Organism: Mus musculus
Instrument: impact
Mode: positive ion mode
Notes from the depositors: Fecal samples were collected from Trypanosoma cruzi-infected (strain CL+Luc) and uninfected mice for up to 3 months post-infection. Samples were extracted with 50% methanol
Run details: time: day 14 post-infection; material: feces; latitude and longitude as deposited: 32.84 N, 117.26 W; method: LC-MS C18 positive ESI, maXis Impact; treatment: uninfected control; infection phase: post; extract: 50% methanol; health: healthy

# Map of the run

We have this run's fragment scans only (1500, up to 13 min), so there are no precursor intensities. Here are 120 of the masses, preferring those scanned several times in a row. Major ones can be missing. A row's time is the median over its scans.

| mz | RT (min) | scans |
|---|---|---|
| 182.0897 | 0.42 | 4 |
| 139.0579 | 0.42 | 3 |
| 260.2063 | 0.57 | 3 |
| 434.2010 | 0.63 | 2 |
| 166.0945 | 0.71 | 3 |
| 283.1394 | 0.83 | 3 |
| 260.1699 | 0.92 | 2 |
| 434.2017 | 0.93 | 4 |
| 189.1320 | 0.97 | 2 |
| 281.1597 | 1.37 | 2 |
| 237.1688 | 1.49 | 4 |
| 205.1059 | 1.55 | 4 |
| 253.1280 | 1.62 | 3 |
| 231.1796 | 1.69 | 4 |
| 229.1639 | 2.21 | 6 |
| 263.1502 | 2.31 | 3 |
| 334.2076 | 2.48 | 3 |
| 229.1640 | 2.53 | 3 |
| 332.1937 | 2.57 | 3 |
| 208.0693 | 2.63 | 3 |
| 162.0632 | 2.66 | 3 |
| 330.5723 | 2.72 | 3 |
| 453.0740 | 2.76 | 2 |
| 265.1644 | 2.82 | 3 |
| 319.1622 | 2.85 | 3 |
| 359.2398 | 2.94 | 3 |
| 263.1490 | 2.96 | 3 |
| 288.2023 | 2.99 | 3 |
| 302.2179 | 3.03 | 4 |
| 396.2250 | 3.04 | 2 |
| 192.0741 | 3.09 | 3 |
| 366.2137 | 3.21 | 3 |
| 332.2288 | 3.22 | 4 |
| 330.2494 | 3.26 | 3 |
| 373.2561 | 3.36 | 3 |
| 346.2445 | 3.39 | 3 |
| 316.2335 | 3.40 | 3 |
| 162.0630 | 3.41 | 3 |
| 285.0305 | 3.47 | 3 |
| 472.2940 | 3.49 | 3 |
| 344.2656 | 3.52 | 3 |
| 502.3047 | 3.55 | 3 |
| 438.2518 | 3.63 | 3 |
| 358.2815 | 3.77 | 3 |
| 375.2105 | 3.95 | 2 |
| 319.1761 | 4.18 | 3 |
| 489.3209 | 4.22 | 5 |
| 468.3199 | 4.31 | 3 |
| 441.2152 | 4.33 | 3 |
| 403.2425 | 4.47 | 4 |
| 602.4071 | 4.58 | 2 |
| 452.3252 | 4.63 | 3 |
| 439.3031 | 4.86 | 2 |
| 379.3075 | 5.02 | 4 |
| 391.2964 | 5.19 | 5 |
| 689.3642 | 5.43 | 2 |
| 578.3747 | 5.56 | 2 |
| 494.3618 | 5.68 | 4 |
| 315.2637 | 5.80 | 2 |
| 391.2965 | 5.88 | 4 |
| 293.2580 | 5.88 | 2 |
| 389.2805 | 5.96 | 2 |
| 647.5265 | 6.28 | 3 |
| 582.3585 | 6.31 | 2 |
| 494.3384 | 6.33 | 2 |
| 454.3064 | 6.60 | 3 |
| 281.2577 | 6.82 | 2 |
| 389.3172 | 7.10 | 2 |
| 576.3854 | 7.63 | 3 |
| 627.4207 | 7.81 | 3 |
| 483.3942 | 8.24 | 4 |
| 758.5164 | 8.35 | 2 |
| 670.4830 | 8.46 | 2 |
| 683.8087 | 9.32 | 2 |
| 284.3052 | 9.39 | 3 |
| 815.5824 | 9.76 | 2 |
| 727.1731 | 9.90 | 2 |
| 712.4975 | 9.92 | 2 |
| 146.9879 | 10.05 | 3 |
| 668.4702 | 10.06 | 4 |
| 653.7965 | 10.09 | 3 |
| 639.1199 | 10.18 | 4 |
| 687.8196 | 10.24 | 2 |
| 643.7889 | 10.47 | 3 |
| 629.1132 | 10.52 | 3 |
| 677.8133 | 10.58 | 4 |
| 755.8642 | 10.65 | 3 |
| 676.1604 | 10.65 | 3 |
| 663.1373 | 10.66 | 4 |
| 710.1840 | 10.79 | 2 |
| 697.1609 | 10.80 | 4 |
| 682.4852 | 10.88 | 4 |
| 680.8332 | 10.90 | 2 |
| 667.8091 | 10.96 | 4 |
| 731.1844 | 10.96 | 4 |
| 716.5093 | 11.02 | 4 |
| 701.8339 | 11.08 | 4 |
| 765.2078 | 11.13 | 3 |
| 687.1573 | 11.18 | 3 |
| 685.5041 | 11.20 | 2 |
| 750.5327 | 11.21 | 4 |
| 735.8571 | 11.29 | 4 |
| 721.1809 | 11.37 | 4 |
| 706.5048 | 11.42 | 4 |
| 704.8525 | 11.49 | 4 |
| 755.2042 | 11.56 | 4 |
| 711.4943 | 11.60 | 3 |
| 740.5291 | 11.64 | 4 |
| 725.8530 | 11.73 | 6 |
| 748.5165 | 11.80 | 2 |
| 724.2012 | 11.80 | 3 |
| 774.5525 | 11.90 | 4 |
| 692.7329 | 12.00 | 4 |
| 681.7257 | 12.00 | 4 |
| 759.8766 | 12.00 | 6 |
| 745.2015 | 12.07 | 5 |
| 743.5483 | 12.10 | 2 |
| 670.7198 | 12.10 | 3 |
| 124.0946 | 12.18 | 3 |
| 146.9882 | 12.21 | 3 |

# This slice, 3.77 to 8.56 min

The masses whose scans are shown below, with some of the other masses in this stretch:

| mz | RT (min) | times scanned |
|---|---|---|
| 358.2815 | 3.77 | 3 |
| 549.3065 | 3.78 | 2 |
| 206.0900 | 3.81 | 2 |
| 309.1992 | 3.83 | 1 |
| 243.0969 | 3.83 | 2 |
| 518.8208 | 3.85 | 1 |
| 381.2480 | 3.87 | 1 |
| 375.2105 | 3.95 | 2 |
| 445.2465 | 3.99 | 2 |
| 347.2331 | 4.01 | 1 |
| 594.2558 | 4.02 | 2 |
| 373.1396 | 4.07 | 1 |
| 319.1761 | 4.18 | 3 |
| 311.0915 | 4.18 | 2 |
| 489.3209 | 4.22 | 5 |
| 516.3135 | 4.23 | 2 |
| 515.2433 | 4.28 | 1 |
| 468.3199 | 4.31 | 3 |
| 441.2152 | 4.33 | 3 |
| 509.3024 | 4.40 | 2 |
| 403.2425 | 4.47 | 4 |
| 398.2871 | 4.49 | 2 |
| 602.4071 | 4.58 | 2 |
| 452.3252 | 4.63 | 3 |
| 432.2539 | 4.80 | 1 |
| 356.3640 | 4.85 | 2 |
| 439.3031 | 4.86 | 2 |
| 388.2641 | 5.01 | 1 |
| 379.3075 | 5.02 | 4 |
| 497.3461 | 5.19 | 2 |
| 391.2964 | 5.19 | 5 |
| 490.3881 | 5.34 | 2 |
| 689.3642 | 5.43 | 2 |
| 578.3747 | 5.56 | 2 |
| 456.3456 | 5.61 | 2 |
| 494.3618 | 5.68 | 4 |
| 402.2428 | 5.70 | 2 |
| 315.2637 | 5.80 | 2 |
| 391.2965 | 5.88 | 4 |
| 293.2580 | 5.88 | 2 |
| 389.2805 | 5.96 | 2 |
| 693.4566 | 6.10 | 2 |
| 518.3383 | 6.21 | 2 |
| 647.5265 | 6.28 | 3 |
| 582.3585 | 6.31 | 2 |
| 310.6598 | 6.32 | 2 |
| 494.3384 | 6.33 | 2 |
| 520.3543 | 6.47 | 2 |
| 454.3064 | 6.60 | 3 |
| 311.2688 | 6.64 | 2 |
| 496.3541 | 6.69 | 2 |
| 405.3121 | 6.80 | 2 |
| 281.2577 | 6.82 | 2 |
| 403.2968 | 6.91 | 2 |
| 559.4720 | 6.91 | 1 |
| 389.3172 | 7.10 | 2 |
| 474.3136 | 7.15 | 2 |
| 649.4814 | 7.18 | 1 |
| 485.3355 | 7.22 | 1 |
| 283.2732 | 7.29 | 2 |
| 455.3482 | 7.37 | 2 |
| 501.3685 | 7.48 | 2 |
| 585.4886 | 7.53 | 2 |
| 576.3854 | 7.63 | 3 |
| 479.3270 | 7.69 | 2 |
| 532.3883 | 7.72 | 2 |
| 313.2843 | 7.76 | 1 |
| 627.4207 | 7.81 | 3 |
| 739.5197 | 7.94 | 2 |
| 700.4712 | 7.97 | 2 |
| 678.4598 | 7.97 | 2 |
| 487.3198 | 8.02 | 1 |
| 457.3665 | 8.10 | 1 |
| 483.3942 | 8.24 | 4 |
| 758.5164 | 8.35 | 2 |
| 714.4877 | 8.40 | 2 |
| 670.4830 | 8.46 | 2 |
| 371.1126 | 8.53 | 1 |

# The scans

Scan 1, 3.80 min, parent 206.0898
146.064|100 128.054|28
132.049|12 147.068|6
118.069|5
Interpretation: Candidate ion formulas, none certain: C8H11F3N3+, score 1.00. If right, neutral C8H10F3N3, [M+H]+.

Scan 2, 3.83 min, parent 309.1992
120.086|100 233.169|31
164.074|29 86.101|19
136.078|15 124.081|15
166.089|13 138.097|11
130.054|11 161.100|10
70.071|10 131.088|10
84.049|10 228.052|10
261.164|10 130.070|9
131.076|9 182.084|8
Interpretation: Unknown.

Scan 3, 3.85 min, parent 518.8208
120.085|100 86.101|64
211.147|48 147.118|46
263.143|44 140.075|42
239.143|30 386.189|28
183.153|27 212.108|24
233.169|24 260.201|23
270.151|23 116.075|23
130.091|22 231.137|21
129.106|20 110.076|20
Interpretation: No annotation.

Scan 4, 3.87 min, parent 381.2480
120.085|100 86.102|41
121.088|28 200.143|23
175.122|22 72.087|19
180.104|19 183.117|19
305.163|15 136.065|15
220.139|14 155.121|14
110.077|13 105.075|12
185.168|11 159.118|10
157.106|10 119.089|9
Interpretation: No annotation.

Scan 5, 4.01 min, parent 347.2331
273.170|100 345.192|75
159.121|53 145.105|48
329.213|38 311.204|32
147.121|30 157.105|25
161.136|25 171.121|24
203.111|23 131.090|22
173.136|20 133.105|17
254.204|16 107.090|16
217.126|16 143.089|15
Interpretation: Ion formula probably C20H31N2O3+. The call may need more than this one scan. Much of the strong signal is not assigned to this ion.

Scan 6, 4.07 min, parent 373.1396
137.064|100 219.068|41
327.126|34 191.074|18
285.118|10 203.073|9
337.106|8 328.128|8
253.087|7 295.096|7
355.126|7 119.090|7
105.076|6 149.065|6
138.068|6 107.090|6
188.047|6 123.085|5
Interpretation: Likely calcium adduct ion: CaC12H29O10+.

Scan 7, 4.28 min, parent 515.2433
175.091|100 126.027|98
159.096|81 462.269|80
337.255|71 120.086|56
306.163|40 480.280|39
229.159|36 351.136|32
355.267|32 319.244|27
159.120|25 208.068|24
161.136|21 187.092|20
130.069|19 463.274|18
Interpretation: No annotation.

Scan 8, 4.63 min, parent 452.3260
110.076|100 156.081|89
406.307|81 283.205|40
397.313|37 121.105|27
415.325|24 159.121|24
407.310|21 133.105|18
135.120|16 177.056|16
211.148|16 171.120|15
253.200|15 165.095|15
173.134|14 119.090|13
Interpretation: No annotation.

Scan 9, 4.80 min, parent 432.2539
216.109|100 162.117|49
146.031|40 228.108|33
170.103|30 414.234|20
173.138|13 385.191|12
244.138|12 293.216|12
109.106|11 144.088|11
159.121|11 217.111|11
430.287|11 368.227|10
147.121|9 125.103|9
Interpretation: Unassigned.

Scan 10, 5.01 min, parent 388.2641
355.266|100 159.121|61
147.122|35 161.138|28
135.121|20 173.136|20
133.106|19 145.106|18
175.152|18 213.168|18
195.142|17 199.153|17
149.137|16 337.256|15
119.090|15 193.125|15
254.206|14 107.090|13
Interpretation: Candidate ion formulas, none certain: C19H38N3O3S+, score 0.14.

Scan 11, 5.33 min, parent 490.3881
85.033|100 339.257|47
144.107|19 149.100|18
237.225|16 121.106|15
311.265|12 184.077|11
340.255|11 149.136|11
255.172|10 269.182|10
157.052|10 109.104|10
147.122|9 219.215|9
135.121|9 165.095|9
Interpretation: Ion formula probably C30H52NO4+. This scan alone may not settle the call.

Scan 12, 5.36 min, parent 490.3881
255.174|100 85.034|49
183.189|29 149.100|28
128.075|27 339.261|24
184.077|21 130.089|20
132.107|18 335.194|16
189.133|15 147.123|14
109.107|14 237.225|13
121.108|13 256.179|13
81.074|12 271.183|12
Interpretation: Ion formula probably C30H52NO4+. This scan alone may not settle the call.

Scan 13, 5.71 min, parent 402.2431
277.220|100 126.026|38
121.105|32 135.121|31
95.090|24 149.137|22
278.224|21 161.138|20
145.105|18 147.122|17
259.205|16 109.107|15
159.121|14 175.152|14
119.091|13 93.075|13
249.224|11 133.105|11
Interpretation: No annotation.

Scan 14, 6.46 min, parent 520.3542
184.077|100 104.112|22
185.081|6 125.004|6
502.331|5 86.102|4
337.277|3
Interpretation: Candidate ion formulas, none certain: C30H51NO4P+, score 0.63. If right, neutral C30H50NO4P, [M+H]+.

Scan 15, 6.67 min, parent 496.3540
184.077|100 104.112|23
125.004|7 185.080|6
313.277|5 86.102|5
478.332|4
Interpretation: Candidate ion formulas, none certain: C28H51NO4P+, score 0.62. If right, neutral C28H50NO4P, [M+H]+.

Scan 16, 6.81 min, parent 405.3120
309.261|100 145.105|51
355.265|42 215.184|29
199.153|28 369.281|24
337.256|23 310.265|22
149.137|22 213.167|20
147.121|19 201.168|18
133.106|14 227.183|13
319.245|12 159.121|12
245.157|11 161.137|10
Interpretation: Ion formula probably C27H42NaO+. Another ion of the same compound would help confirm this. Much of the strong signal is not assigned to this ion.

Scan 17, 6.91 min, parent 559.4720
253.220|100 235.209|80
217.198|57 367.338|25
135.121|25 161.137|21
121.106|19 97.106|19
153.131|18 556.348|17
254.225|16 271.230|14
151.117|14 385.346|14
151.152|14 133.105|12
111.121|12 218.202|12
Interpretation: Candidate ion formulas, none certain: C36H63O4+, score 0.25.

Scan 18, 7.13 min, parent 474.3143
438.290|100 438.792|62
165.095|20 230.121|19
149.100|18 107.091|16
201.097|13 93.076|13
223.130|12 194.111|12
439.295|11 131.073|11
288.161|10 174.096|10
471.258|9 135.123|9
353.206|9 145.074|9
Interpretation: Unknown.

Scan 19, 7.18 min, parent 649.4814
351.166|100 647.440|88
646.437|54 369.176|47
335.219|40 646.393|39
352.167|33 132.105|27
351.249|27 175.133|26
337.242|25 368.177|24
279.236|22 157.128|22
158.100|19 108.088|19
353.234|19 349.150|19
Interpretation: Ion formula probably C40H66NaO5+. Another ion of the same compound would help confirm this.

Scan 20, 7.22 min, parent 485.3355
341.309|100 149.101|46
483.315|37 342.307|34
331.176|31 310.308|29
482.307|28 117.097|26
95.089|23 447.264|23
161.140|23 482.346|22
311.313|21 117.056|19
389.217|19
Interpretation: No confident match or formula.

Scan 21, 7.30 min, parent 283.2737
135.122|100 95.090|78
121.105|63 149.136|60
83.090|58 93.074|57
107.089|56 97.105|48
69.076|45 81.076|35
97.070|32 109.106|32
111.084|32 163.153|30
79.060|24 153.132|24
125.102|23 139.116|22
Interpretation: Ion formula probably C17H35N2O+. The call may need more than this one scan. Much of the strong signal is not assigned to this ion.

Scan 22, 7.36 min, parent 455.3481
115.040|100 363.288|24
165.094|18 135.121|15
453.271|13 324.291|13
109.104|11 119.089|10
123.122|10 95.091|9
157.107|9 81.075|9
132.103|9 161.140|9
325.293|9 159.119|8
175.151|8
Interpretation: Unknown.

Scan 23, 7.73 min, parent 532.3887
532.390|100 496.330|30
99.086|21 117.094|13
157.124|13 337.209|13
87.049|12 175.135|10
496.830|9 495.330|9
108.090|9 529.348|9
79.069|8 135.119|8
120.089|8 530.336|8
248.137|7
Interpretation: Unassigned.

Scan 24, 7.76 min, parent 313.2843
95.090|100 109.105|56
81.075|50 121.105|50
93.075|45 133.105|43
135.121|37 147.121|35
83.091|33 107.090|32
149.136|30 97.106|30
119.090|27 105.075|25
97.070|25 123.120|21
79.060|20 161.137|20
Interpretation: Ion formula probably C18H37N2O2+. This scan alone may not settle the call. Much of the strong signal is not assigned to this ion.

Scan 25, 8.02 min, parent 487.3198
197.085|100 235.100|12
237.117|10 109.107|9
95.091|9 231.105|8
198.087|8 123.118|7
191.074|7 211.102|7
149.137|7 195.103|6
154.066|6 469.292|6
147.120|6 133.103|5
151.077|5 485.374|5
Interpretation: No annotation.

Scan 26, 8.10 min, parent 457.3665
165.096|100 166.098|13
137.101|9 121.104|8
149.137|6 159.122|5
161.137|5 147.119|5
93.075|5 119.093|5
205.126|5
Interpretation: Ion formula probably C30H49O3+. This scan alone may not settle the call.

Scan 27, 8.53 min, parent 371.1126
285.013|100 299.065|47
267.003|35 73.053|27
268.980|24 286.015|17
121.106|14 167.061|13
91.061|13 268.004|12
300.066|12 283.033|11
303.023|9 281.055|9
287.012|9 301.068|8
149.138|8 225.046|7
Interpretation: Likely siloxane background ion.

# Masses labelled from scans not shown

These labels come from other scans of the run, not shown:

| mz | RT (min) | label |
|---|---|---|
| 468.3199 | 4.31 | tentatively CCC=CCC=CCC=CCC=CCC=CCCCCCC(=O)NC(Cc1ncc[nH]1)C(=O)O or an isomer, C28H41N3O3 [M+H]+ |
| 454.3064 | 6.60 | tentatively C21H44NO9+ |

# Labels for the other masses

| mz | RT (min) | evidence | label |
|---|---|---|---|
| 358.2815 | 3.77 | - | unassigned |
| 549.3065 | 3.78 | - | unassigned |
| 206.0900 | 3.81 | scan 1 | unassigned |
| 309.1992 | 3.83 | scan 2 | unassigned |
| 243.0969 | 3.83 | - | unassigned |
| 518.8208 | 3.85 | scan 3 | unassigned |
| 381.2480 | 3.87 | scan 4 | unassigned |
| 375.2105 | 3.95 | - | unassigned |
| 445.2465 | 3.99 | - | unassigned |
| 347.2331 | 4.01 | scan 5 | tentatively C20H31N2O3+ (the spectrum may be mixed) |
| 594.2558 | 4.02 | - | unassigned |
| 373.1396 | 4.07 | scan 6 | probably a calcium adduct ion |
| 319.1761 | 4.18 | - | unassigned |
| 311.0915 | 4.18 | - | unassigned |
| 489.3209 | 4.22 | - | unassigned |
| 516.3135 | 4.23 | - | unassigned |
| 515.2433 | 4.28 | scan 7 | unassigned |
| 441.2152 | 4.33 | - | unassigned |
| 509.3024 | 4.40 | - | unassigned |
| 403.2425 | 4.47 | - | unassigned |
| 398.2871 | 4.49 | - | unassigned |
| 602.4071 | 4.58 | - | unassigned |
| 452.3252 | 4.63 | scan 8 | unassigned |
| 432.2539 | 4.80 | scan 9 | unassigned |
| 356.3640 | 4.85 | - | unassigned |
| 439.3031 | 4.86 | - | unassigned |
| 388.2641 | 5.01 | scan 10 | unassigned |
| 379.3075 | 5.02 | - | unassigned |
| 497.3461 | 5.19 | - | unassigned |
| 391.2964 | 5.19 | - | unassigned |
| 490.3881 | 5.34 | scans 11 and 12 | tentatively C30H52NO4+ |
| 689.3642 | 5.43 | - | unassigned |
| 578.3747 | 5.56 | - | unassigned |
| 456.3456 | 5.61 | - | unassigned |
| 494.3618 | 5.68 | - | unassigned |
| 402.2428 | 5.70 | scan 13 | unassigned |
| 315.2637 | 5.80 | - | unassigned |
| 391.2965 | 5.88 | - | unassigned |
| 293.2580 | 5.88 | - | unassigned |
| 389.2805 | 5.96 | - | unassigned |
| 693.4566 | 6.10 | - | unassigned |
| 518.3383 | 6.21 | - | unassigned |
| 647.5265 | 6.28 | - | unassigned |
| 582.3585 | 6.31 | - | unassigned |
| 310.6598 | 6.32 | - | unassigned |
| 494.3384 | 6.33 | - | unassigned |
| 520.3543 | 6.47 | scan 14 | unassigned |
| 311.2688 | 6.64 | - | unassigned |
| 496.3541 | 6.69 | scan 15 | unassigned |
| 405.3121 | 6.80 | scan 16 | tentatively C27H42NaO+ (the spectrum may be mixed) |
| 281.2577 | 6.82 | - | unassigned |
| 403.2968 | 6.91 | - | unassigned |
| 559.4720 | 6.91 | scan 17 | unassigned |
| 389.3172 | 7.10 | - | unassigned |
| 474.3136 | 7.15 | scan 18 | unassigned |
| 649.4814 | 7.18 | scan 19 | tentatively C40H66NaO5+ |
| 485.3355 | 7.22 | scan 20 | unassigned |
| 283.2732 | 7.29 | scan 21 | tentatively C17H35N2O+ (the spectrum may be mixed) |
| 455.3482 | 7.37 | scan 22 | unassigned |
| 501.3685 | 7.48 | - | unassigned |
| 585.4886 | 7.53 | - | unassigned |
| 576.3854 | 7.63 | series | probably a PEG-type polymer or detergent, in a series 44.026 Da apart in neutral mass |
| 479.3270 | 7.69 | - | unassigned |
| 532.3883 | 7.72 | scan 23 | unassigned |
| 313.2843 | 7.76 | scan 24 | tentatively C18H37N2O2+ (the spectrum may be mixed) |
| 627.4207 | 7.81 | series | probably a PEG-type polymer or detergent, in a series 44.026 Da apart in neutral mass |
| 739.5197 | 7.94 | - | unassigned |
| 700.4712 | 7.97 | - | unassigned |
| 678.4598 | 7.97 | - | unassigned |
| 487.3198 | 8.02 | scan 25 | unassigned |
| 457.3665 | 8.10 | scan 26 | tentatively C30H49O3+ |
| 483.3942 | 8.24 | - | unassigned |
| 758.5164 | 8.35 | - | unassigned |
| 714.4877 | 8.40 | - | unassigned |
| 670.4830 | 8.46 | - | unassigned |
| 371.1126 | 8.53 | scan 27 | probably a siloxane background ion |